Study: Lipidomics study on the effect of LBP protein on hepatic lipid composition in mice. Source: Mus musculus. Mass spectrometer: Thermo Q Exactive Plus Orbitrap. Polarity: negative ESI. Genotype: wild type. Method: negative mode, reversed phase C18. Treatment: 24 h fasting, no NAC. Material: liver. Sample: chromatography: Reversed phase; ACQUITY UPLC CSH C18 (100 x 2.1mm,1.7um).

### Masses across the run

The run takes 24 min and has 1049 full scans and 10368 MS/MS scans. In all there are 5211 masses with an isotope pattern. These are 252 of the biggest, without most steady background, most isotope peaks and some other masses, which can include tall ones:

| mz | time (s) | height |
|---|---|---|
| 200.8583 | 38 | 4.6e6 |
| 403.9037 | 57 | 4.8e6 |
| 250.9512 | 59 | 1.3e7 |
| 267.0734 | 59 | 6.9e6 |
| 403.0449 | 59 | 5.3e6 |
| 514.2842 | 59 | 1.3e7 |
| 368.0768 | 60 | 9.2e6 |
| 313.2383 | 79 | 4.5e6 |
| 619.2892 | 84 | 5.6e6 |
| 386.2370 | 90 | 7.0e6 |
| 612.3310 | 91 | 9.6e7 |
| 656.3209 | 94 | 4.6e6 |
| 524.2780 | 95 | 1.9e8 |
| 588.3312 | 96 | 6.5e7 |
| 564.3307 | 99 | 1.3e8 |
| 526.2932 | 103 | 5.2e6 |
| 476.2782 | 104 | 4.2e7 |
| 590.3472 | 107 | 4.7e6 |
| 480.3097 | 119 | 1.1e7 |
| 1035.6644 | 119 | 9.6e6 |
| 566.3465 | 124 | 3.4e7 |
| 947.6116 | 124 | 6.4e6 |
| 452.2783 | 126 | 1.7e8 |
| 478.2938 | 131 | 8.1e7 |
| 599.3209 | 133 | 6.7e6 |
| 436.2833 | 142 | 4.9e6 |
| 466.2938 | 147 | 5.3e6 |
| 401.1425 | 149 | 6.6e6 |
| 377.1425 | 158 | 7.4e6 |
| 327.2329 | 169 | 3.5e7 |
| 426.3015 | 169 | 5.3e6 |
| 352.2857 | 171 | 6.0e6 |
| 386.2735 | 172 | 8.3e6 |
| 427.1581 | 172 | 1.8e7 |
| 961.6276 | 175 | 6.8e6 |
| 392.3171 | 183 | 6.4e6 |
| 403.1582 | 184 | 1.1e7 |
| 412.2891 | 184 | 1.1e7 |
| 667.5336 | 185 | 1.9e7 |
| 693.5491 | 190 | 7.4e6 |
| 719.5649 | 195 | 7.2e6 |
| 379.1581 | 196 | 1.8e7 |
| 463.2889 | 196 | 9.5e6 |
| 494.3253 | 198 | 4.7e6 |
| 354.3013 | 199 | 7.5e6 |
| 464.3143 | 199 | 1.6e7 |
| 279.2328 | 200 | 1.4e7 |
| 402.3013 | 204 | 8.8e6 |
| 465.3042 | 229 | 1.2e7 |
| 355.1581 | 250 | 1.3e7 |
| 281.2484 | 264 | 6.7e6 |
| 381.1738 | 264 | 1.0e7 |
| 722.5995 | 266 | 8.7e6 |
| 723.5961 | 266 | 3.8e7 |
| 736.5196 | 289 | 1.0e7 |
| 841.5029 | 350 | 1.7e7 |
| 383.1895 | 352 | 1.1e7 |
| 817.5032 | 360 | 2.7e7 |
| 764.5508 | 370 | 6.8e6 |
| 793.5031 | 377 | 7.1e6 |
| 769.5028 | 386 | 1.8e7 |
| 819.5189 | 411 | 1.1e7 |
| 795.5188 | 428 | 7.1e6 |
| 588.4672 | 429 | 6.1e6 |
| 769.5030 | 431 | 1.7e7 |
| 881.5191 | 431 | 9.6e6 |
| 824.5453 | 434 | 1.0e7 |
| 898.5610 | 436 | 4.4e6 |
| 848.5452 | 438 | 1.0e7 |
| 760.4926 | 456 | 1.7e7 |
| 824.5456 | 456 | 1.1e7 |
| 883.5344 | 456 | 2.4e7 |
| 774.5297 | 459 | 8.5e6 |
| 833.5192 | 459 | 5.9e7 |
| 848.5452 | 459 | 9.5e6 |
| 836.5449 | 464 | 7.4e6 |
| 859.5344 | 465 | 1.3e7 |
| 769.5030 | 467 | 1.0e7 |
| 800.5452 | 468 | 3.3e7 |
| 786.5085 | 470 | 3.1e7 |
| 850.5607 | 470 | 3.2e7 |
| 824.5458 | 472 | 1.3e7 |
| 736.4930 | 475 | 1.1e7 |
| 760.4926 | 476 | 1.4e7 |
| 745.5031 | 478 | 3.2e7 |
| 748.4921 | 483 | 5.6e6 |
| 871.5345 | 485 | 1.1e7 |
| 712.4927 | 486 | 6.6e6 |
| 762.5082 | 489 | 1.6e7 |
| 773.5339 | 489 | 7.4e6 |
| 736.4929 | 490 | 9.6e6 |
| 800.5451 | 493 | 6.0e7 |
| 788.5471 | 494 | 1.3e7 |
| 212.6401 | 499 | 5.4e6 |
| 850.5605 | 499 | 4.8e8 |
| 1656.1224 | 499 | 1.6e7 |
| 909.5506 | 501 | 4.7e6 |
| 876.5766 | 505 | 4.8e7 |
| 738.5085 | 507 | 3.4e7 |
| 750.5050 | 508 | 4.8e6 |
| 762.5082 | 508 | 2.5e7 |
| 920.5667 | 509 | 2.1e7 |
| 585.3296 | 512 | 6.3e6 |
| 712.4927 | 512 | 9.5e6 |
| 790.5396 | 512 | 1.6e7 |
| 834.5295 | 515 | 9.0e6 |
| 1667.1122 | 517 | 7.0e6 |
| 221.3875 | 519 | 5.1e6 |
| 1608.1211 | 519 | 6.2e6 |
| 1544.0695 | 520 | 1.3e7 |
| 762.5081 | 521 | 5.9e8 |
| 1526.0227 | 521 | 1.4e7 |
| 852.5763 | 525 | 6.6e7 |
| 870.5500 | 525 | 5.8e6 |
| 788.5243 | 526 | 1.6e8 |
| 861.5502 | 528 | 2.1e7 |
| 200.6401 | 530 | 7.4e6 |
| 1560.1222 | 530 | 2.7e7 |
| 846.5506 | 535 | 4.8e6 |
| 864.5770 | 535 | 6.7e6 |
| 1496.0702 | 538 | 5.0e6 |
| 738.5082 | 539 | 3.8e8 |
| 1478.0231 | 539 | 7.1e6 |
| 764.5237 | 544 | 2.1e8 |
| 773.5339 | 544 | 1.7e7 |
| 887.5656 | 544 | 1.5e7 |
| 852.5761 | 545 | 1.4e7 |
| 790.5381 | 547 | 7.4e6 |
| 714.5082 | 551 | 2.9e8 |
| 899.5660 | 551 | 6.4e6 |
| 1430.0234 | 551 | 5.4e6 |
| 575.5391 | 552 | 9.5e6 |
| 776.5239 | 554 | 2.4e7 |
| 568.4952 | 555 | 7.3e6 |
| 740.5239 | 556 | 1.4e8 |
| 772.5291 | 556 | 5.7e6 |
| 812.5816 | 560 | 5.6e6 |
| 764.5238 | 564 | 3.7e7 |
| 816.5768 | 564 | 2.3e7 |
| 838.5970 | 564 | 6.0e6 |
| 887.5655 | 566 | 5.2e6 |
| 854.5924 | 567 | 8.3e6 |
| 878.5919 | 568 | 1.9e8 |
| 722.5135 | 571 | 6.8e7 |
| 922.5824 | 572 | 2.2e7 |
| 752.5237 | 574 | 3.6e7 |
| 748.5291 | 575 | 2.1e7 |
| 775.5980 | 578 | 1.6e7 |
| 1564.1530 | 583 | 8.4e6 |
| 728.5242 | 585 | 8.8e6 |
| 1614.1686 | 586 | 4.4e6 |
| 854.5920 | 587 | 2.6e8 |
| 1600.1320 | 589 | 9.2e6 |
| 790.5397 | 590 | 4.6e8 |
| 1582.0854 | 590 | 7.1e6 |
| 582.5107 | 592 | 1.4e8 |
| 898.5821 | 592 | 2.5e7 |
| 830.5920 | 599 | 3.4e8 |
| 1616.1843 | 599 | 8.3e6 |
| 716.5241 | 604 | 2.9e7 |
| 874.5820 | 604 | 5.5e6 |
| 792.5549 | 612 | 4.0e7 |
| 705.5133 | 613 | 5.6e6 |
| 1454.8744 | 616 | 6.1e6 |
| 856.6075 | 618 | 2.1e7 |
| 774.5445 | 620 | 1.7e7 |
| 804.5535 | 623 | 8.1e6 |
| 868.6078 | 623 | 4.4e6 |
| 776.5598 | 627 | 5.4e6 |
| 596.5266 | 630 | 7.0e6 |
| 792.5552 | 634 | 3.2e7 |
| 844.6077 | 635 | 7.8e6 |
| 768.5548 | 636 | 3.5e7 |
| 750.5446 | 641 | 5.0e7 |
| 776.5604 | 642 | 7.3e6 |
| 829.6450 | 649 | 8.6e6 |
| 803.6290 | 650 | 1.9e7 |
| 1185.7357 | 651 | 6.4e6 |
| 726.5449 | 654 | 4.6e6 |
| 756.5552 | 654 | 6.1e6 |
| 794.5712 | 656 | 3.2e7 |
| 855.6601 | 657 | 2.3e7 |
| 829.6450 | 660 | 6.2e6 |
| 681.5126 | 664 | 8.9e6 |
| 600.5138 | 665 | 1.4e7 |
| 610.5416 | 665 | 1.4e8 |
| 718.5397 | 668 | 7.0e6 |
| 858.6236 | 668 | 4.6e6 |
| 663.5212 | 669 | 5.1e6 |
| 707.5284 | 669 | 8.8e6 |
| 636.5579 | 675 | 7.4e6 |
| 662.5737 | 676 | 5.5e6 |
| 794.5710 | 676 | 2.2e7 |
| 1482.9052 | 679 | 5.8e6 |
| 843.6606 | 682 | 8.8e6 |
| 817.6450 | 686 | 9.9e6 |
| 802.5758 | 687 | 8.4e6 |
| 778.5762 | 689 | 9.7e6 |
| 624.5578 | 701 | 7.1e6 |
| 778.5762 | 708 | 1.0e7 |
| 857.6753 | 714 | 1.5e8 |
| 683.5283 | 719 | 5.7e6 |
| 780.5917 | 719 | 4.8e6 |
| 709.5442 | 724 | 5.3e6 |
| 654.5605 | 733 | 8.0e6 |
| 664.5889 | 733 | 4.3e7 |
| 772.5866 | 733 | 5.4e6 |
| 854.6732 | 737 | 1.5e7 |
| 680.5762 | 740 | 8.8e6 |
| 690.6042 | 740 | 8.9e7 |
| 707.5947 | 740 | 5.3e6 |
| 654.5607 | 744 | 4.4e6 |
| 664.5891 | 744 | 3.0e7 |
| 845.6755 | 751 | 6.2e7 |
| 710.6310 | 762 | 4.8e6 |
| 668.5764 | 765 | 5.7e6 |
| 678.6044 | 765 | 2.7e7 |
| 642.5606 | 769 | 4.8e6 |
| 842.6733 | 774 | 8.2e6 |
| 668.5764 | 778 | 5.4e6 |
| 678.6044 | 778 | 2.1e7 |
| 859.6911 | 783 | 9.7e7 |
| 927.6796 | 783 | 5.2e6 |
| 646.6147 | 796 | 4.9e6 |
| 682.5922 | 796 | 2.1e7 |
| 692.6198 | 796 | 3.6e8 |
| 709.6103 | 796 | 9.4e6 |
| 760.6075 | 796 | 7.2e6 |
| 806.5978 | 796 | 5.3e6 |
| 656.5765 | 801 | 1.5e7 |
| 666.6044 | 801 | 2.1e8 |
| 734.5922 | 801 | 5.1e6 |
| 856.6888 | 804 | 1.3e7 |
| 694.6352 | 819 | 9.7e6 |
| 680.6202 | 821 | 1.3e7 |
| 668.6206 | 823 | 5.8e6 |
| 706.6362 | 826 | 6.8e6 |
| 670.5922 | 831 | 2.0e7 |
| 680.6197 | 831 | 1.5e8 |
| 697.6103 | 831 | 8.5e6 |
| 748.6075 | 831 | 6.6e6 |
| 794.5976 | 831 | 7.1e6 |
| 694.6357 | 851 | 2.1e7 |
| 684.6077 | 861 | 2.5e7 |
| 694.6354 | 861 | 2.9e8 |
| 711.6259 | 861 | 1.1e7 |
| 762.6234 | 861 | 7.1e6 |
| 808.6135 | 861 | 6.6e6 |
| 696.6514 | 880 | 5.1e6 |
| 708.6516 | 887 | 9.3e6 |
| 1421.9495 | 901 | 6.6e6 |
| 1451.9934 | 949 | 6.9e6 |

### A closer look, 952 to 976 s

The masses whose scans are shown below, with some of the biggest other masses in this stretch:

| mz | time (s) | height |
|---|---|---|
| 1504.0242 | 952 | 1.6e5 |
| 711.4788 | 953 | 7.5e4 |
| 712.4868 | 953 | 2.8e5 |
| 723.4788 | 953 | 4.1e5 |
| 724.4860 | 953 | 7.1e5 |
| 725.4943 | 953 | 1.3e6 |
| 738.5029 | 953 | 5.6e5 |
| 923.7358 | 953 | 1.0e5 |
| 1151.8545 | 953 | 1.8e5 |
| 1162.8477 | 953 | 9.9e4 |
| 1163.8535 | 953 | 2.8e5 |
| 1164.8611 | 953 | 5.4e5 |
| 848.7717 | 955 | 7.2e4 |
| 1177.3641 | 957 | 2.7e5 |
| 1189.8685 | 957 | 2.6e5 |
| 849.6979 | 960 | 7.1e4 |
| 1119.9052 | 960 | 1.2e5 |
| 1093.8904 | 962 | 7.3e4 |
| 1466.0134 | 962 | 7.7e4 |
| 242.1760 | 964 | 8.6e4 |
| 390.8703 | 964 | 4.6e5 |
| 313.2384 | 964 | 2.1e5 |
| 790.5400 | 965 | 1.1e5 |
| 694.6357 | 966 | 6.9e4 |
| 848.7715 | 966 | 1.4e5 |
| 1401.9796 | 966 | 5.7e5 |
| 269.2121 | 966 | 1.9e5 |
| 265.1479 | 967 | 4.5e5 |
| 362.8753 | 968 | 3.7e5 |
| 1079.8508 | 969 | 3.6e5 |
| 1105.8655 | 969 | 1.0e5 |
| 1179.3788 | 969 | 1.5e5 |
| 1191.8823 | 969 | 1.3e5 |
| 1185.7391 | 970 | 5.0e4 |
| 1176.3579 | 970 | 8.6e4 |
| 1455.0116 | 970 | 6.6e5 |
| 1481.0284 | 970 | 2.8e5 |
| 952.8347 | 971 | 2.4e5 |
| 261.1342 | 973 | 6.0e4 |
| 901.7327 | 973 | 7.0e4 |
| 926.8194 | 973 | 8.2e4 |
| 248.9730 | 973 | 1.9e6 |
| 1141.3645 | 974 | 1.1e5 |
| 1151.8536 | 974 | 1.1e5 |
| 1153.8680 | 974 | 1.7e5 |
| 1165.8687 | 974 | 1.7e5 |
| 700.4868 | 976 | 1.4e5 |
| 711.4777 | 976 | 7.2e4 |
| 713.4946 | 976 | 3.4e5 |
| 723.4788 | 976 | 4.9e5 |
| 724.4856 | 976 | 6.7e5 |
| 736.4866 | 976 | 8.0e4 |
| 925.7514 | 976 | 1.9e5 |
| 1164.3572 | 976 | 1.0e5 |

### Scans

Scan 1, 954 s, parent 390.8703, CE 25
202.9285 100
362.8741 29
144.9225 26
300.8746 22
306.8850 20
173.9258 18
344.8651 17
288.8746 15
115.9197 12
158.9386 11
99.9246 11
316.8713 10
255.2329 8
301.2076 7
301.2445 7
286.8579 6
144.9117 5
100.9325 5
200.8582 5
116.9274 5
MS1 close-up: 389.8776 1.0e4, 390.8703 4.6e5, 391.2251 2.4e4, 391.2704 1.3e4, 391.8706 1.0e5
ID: Reads as inorganic or metal-containing ion. Estimated probability 0.80.

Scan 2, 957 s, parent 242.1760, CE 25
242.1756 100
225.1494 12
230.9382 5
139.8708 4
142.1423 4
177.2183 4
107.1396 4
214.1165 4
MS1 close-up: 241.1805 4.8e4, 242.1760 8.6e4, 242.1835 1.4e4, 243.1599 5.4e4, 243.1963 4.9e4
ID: Composition C13H24NO3-; not identified further. A better scan would help confirm this.

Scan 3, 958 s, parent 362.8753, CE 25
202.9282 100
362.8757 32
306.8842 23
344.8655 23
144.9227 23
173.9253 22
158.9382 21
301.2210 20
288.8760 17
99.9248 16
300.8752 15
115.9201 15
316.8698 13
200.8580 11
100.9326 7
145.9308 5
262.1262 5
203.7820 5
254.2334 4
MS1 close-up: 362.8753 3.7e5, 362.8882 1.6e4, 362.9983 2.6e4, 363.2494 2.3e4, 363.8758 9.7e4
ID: Reads as inorganic or metal-containing ion. Estimated probability 0.80.

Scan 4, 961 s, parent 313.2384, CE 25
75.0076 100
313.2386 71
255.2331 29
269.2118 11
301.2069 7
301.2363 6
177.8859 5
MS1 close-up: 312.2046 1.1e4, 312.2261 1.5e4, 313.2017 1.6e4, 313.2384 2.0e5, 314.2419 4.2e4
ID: C18H33O4-; most likely C18H34O4 as [M-H]-. No structure assigned.

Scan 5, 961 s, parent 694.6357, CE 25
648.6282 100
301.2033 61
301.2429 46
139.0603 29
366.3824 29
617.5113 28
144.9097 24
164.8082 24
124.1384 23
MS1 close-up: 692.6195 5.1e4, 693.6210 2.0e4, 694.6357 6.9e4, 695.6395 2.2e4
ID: Composition C43H84NO5-; not identified further.

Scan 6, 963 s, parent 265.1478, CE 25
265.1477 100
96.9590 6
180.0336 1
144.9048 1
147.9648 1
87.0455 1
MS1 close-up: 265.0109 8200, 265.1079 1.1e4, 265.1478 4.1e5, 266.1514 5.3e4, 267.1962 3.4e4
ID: Ion formula probably C12H25O4S-.

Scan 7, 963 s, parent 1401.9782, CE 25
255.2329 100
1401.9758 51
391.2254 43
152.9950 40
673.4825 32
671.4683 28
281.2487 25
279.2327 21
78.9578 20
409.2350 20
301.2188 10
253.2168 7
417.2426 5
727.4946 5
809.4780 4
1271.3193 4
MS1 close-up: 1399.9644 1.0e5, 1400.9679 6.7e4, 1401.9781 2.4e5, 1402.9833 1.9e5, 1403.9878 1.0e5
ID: Ion formula probably C77H141O17P2-. What was isolated is the M+2 isotope of that ion. Estimated probability 0.56.

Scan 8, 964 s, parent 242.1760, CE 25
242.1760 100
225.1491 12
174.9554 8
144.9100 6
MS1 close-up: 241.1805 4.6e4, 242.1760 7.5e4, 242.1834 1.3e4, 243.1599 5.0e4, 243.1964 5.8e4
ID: Composition C13H24NO3-; not identified further. A better scan would help confirm this.

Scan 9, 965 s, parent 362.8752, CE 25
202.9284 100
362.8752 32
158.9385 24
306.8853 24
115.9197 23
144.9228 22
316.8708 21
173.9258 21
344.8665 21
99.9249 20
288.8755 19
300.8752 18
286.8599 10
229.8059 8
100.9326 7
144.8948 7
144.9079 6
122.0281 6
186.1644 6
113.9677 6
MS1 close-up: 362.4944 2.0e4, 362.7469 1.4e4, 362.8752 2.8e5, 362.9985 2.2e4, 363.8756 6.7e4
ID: Reads as inorganic or metal-containing ion. Estimated probability 0.80.

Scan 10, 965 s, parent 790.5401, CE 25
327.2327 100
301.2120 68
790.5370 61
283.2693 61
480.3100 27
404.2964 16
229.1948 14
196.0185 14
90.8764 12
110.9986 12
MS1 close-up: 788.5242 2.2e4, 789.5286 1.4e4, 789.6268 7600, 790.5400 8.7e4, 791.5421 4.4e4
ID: Composition C45H77NO8P-; not identified further. A better scan would help confirm this.

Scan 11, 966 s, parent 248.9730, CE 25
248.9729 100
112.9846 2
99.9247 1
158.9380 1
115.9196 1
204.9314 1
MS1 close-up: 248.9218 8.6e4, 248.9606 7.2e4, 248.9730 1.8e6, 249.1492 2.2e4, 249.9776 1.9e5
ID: Reads as inorganic or metal-containing ion. Estimated probability 0.65.

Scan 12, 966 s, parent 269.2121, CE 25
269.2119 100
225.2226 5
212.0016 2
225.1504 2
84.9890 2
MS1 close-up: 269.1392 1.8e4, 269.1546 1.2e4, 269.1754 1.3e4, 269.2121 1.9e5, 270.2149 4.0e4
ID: Ion formula probably C16H29O3-.

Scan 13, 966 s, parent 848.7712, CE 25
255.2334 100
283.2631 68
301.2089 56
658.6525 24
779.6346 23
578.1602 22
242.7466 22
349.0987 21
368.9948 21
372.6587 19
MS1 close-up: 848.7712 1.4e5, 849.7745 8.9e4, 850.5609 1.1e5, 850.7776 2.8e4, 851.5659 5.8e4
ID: Ion formula probably C53H102NO6-.

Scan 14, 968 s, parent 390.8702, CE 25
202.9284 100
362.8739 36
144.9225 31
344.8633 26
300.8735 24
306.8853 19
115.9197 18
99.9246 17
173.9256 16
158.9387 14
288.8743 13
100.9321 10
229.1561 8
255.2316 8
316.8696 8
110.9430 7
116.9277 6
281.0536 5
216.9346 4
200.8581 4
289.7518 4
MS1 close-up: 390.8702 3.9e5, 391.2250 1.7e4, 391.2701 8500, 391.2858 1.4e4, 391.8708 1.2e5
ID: Reads as inorganic or metal-containing ion. Estimated probability 0.80.

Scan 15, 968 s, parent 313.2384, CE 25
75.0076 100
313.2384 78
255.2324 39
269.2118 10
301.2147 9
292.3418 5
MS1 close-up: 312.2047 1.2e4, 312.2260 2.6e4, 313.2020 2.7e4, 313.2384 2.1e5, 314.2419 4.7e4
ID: C18H33O4-; most likely C18H34O4 as [M-H]-. No structure assigned.

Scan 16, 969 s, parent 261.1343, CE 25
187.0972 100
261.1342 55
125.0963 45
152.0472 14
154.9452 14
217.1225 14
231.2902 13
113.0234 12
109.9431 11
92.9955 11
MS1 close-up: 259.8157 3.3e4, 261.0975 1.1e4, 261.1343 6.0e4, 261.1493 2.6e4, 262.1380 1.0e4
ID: Ion formula probably C12H21O6-. Estimated probability 0.85.
Peaks:
- 113.0234: C5H5O3- (loss of C7H16O3)
- 125.0963: C8H13O- (loss of C4H8O5)
- 187.0972: C9H15O4- (loss of C3H6O2)
- 261.1342: C12H21O6- precursor

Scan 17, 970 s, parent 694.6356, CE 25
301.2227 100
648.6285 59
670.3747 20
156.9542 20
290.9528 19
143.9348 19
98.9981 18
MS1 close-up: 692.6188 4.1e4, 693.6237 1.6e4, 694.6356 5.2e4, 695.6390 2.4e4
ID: Ion formula probably C43H84NO5-. Some main peaks are unassigned, so the spectrum may be mixed.

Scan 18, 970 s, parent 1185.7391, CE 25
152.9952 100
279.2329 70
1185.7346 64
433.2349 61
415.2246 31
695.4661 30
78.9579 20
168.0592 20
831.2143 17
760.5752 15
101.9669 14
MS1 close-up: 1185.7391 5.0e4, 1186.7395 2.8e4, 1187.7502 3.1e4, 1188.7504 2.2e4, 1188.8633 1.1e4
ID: C63H111O16P2-; most likely C63H112O16P2 as [M-H]-. No structure assigned. Estimated probability 0.73. Likely class: Glycerophospholipids.
Ranked candidates for C63H112O16P2 [M-H]-:
- CCCCCC=CCC=CCCCCCCCC(=O)OCC(O)COP(=O)(O)OCC(O)COP(=O)(O)OCC(COC(=O)CCCCCCCC=CCC=CCCCCC)OC(=O)CCCCCCCC=CCC=CCCCCC, p=0.43
- 1,2,2'-trilinoleoyl-,1'-monolysocardiolipin, CCCCCC=CCC=CCCCCCCCC(=O)OCC(COP(=O)(O)OCC(O)COP(=O)(O)OCC(CO)OC(=O)CCCCCCCC=CCC=CCCCCC)OC(=O)CCCCCCCC=CCC=CCCCCC, p=0.15
- something else, p=0.42
Peaks:
- 152.9952: C3H6O5P-
- 279.2329: C18H31O2-
- 415.2246: C21H36O6P-
- 433.2349: C21H38O7P-
- 695.4661: C39H68O8P-
- 1185.7346: C63H111O16P2- precursor

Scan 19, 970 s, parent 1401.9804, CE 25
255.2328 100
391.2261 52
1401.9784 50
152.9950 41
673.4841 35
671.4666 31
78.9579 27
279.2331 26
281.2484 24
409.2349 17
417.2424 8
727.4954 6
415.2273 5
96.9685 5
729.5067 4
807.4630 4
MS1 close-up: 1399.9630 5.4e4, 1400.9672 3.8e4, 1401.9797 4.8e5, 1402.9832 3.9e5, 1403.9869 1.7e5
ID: Ion formula probably C77H143O17P2-. A better scan would help confirm this. Estimated probability 0.71.
Peaks:
- 152.9950: C3H6O5P-
- 255.2328: C16H31O2-
- 279.2331: C18H31O2-
- 281.2484: C18H33O2-
- 391.2261: C19H36O6P-
- 409.2349: C19H38O7P-
- 415.2273: C28H31O3-
- 417.2424: C28H33O3-
- 1401.9784: C77H143O17P2- precursor

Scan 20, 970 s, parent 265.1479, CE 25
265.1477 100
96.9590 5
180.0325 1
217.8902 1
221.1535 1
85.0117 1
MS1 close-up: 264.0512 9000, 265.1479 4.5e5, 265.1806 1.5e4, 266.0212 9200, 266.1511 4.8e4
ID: Ion formula probably C12H25O4S-. Estimated probability 0.52. Likely class: Organic sulfuric acids and derivatives.
Ranked candidates for C12H26O4S [M-H]-:
- Dodecyl sulfate, CCCCCCCCCCCCOS(=O)(=O)O, p=0.34
- something else, p=0.66
Peaks:
- 85.0117: C4H5S-
- 96.9590: HO4S- (loss of C12H24)
- 265.1477: C12H25O4S- precursor

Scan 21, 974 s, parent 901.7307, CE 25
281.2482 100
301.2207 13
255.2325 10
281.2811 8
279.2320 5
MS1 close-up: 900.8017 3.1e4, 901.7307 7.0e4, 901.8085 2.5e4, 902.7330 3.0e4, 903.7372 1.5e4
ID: Composition C59H97O6-; not identified further. Estimated probability 0.91. Likely class: Glycerolipids.
Peaks:
- 255.2325: C16H31O2-
- 279.2320: C18H31O2-
- 281.2482: C18H33O2-

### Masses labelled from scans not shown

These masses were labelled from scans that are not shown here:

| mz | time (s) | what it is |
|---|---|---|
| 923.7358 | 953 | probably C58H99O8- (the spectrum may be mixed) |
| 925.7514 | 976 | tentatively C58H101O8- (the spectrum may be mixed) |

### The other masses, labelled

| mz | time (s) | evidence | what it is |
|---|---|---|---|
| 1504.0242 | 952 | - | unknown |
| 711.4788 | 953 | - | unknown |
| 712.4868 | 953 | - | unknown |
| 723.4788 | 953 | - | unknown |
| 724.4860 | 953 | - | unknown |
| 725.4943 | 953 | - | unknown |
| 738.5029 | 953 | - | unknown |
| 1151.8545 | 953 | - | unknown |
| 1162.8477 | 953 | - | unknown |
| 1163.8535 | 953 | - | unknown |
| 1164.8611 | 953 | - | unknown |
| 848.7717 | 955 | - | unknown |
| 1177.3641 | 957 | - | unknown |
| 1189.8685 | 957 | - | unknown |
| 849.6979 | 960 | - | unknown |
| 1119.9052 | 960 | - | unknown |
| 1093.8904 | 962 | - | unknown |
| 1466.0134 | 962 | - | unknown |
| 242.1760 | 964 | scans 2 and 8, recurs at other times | probably C13H24NO3- (perhaps background, or a peak's tail) |
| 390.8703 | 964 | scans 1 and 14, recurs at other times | probably an inorganic or metal-containing ion (perhaps background, or a peak's tail) |
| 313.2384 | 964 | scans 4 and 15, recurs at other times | probably C18H34O4 [M-H]- (perhaps background, or a peak's tail) |
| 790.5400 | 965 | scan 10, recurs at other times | probably C45H77NO8P- (perhaps background, or a peak's tail) |
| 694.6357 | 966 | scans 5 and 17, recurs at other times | probably C43H84NO5- (perhaps background, or a peak's tail) |
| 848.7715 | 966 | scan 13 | tentatively C53H102NO6- |
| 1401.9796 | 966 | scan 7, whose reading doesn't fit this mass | unknown |
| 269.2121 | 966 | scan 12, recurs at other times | tentatively C16H29O3- (perhaps background, or a peak's tail) |
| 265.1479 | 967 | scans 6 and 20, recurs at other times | tentatively C12H25O4S- (perhaps background, or a peak's tail) |
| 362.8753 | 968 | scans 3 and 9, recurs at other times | probably an inorganic or metal-containing ion (perhaps background, or a peak's tail) |
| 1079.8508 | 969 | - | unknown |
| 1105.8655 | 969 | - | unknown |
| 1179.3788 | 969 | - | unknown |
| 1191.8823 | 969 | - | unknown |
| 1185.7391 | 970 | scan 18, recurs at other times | probably C63H112O16P2 [M-H]- (perhaps background, or a peak's tail) |
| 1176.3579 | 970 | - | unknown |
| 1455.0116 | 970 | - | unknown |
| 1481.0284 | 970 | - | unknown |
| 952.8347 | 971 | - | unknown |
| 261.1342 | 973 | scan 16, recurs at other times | tentatively C12H21O6- (perhaps background, or a peak's tail) |
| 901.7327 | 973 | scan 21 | C59H97O6- |
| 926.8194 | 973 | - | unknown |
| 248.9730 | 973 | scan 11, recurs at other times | probably an inorganic or metal-containing ion (perhaps background, or a peak's tail) |
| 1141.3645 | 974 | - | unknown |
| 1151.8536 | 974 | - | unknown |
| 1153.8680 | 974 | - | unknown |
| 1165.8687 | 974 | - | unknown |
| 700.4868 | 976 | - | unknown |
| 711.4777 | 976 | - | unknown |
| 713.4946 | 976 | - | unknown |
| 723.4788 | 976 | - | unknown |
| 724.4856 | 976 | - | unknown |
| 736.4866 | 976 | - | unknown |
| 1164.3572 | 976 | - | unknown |